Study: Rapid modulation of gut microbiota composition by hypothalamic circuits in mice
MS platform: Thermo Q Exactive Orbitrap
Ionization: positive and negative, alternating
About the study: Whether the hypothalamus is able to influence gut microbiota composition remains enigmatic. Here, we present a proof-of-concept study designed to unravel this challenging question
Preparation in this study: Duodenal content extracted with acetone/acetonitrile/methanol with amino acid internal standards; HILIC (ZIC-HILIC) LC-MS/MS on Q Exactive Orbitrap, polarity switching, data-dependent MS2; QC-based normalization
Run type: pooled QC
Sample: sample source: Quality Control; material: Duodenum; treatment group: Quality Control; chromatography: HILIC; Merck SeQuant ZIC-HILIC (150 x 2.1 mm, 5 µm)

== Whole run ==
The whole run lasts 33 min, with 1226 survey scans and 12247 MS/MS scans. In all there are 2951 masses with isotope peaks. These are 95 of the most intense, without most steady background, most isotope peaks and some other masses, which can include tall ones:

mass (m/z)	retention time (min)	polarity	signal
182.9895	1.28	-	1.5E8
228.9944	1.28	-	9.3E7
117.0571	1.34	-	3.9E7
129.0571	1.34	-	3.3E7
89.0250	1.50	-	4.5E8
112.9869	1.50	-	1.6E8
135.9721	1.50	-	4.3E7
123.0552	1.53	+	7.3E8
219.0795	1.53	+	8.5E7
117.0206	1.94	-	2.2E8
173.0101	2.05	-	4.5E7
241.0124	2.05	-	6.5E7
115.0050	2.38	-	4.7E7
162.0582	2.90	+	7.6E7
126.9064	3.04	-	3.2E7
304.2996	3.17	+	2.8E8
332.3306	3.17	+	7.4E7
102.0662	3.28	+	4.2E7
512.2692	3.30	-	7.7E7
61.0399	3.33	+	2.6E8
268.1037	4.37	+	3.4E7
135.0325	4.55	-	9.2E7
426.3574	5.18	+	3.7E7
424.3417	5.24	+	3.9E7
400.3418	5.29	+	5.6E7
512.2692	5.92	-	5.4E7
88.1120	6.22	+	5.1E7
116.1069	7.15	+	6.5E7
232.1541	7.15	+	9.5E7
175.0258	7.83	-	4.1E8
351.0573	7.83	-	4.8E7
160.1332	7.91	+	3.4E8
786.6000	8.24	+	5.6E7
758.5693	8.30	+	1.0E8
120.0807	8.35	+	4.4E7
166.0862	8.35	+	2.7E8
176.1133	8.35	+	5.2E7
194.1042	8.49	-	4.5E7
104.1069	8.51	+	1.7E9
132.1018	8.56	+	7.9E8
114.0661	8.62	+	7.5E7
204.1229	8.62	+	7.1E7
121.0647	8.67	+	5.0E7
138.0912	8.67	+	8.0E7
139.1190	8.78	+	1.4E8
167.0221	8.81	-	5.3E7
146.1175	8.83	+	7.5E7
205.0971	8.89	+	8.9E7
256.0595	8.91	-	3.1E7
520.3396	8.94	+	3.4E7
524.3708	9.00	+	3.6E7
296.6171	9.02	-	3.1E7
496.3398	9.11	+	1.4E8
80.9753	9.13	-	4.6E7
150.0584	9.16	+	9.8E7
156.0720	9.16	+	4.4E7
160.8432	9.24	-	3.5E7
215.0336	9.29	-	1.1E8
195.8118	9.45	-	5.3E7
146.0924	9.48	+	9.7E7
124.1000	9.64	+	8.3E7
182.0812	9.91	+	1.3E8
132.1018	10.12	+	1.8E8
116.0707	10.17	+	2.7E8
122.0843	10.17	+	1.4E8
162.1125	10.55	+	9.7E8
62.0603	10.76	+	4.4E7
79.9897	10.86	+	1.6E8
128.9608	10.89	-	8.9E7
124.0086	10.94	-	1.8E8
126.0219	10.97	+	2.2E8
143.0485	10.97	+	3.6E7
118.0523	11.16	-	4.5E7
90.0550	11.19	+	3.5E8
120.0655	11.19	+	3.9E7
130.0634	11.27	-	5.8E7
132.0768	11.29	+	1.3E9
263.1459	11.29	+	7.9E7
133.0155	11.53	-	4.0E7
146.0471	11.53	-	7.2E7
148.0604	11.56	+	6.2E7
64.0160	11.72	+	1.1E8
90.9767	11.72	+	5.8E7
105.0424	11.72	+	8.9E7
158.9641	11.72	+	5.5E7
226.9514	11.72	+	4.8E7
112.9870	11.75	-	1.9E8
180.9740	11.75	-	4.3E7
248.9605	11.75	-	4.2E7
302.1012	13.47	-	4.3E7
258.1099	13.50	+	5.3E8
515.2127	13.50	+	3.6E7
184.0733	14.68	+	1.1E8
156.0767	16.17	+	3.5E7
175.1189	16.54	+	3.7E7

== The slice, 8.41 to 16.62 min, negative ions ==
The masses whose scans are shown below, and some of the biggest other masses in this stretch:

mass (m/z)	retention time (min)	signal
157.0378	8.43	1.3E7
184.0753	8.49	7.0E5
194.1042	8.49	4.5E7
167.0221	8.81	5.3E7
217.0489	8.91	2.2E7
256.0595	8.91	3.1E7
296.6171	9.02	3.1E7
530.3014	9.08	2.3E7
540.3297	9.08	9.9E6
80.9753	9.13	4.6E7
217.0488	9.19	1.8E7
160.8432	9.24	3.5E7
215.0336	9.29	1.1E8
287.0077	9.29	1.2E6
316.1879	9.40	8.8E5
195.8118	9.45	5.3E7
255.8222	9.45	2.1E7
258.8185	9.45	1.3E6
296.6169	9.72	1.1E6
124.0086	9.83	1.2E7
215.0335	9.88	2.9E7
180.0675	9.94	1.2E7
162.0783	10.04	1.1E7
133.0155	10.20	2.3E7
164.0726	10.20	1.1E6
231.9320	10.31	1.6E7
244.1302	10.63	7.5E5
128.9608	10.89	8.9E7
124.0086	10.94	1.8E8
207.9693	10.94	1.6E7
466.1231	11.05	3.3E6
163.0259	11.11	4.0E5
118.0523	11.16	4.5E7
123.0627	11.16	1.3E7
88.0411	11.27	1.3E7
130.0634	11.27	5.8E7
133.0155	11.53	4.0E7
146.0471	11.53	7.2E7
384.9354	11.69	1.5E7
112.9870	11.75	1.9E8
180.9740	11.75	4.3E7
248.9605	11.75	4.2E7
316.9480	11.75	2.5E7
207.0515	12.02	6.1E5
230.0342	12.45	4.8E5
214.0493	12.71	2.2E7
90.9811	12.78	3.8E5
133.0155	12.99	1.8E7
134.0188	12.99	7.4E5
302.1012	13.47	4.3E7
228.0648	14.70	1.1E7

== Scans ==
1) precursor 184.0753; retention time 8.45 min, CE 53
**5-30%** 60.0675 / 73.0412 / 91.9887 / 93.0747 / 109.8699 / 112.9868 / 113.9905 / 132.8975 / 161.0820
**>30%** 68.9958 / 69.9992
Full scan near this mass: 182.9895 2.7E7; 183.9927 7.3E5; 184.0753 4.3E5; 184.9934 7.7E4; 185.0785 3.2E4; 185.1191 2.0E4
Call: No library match. Formula: undetermined. The spectrum may be mixed.

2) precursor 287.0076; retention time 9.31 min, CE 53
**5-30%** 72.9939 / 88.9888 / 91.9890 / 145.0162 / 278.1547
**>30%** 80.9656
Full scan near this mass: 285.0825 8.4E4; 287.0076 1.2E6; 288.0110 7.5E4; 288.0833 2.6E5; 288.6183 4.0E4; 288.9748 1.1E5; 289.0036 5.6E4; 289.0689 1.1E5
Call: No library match. Formula candidates: C7H11O10S-, score 0.25.

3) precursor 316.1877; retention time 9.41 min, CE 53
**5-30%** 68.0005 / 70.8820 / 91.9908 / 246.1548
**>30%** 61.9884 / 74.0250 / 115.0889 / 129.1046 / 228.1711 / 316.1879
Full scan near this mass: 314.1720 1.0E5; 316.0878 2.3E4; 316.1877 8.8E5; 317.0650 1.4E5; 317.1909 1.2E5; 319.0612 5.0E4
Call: Ion formula C14H26N3O5-; adduct and structure open. Estimated probability 0.97.
Peaks:
- m/z 74.0250 C2H4NO2-
- m/z 228.1711 C11H22N3O2- (loss of C3H4O3)
- m/z 316.1879 C14H26N3O5- precursor

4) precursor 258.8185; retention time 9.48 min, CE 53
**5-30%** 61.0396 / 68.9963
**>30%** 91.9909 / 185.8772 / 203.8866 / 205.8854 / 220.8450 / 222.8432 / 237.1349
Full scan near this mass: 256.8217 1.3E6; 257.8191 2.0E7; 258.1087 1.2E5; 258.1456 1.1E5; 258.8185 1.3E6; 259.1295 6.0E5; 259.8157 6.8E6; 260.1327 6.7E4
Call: Reads as inorganic or metal-containing ion. Estimated probability 0.65.

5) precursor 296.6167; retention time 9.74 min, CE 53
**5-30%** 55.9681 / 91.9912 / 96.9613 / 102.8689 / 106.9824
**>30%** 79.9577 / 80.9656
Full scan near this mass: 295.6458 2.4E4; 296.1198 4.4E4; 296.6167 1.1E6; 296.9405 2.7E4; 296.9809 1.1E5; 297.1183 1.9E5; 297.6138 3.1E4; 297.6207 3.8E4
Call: Reads as inorganic or metal-containing ion. Estimated probability 0.80.

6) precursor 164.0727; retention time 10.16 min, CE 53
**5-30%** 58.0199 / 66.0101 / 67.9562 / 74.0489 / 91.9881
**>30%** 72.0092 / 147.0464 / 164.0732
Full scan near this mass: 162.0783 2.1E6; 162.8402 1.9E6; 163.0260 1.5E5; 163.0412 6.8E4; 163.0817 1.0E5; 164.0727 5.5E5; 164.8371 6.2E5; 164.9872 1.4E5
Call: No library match. Formula: undetermined. Precursor loses NH3 to 147.0464. Fragments with one fitting formula: 72.0092 C2H2NO2-.

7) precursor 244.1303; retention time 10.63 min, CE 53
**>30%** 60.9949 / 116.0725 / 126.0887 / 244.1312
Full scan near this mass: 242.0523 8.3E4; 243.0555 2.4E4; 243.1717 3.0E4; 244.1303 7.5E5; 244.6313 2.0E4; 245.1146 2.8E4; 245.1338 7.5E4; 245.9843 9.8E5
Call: Best ion formula, uncertain: C10H18N3O4-.

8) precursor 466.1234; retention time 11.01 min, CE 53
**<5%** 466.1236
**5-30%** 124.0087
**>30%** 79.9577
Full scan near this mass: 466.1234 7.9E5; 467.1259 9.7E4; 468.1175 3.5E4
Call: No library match. Formula candidates: C17H29N3O6PS2-, score 0.18.

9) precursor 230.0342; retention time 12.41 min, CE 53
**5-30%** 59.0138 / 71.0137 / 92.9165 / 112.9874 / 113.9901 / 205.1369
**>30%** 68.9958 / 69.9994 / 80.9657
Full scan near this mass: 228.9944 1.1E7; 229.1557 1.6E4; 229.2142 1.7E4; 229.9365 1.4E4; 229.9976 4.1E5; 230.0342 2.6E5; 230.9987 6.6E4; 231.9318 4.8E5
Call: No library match. Formula: undetermined. Fragments with one fitting formula: 71.0137 C3H3O2-, 59.0138 C2H3O2-. The spectrum may be mixed.

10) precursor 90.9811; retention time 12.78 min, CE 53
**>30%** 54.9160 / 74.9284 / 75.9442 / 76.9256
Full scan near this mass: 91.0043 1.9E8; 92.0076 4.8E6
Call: Reads as inorganic or metal-containing ion. Estimated probability 0.65. The spectrum may be mixed.

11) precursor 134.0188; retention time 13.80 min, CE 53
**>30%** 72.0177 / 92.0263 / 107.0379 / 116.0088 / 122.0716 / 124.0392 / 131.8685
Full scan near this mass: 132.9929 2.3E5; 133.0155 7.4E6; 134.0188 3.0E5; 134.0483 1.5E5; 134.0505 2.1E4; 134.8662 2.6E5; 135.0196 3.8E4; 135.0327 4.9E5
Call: Best ion formula, uncertain: C5HN4O-. The selected precursor is its M+1 isotope peak.

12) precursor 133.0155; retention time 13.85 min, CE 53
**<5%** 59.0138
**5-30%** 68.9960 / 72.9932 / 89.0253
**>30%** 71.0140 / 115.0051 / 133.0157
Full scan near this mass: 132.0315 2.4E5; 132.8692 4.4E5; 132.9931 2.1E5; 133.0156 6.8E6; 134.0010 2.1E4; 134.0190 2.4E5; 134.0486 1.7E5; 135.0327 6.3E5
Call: Best ion formula, uncertain: C5HN4O-. A better scan would help confirm this.

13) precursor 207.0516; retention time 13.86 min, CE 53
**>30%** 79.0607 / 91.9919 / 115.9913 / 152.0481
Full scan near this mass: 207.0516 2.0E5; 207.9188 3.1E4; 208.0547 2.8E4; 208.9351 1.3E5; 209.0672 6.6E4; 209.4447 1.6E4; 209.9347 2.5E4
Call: Best ion formula, uncertain: C7H11O7-. A better scan would help confirm this. Some main peaks are unassigned, so the spectrum may be mixed.

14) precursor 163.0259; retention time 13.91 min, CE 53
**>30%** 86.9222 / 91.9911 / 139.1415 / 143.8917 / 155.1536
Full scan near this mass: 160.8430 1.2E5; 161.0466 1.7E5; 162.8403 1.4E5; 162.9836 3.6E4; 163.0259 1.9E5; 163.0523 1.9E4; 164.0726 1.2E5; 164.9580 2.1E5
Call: Best ion formula, uncertain: C6H3N4O2-. Some main peaks are unassigned, so the spectrum may be mixed. The spectrum may be mixed.

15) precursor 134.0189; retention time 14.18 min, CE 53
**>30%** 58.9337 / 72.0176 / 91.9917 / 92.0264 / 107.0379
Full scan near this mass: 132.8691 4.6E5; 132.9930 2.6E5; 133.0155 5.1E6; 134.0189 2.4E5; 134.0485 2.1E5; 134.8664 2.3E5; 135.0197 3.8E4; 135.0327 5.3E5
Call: Best ion formula, uncertain: C5HN4O-. The selected precursor is its M+1 isotope peak.

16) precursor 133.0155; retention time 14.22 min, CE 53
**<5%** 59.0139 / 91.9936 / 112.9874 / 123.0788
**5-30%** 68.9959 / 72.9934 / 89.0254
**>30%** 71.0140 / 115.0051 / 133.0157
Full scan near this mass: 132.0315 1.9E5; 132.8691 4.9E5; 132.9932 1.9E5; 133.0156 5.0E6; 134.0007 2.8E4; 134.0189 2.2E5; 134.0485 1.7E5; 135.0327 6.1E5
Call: Best ion formula, uncertain: C5HN4O-. A better scan would help confirm this.

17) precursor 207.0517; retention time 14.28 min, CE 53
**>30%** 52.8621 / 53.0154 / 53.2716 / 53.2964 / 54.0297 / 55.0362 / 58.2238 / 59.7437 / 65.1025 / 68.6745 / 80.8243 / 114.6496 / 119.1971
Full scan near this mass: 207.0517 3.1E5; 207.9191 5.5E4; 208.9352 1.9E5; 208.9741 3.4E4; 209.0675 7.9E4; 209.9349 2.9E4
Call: Best ion formula, uncertain: C7H11O7-. A better scan would help confirm this. Some main peaks are unassigned, so the spectrum may be mixed.

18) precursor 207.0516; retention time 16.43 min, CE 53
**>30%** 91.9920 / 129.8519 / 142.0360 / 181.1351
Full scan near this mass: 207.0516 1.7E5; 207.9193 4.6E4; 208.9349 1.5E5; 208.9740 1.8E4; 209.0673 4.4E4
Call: Best ion formula, uncertain: C7H11O7-. A better scan would help confirm this. Some main peaks are unassigned, so the spectrum may be mixed.

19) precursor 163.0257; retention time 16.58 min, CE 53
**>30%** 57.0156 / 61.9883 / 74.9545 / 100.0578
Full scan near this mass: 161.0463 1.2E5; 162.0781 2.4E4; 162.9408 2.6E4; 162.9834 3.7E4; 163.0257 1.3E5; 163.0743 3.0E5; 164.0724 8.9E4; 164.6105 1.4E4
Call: Best ion formula, uncertain: C6H3N4O2-. A better scan would help confirm this. Some main peaks are unassigned, so the spectrum may be mixed. The spectrum may be mixed.

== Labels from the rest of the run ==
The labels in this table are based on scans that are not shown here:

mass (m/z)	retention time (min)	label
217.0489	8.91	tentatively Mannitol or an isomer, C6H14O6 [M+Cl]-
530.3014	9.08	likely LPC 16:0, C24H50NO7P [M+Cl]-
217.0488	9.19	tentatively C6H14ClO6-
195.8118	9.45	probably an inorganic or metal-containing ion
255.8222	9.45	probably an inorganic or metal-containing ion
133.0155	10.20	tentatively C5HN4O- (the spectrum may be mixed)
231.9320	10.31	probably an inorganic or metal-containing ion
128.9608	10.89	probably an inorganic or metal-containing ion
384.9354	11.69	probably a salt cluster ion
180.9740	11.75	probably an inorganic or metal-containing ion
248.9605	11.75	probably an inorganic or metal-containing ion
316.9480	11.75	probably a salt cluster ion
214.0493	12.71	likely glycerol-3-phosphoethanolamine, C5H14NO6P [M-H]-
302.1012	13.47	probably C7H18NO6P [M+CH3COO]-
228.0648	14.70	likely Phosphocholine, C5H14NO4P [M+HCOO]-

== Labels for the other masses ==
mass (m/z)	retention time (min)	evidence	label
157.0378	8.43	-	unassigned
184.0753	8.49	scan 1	unassigned
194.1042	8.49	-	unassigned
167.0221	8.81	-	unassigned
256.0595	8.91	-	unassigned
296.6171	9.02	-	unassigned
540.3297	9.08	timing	probably [M+HCOO]- of the molecule that gives 530.3014 (likely LPC 16:0)
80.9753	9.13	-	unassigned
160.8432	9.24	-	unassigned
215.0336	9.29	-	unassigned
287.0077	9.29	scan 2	unassigned
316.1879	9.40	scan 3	C14H26N3O5-
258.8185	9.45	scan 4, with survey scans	probably an isotope peak of 256.8217
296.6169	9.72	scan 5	probably an inorganic or metal-containing ion
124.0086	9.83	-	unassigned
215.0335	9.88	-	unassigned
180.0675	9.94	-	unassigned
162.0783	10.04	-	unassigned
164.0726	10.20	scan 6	unassigned
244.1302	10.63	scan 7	tentatively C10H18N3O4-
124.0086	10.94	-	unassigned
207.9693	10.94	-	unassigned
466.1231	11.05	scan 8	unassigned
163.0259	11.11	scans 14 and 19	tentatively C6H3N4O2- (the spectrum may be mixed)
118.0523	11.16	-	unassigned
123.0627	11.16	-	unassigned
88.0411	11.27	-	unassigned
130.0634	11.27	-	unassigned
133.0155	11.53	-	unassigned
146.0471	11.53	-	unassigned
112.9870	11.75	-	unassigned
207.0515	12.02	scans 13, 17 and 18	tentatively C7H11O7- (the spectrum may be mixed)
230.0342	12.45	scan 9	unassigned
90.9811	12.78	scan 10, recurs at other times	probably an inorganic or metal-containing ion (perhaps background, or a peak's tail)
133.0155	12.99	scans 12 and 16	tentatively C5HN4O-
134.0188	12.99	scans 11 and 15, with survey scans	probably an isotope peak of 133.0155

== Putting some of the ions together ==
- At 9.08 min, 2 masses probably come from one molecule, likely LPC 16:0 (C24H50NO7P): 530.3014 [M+Cl]- and 540.3297 [M+HCOO]-.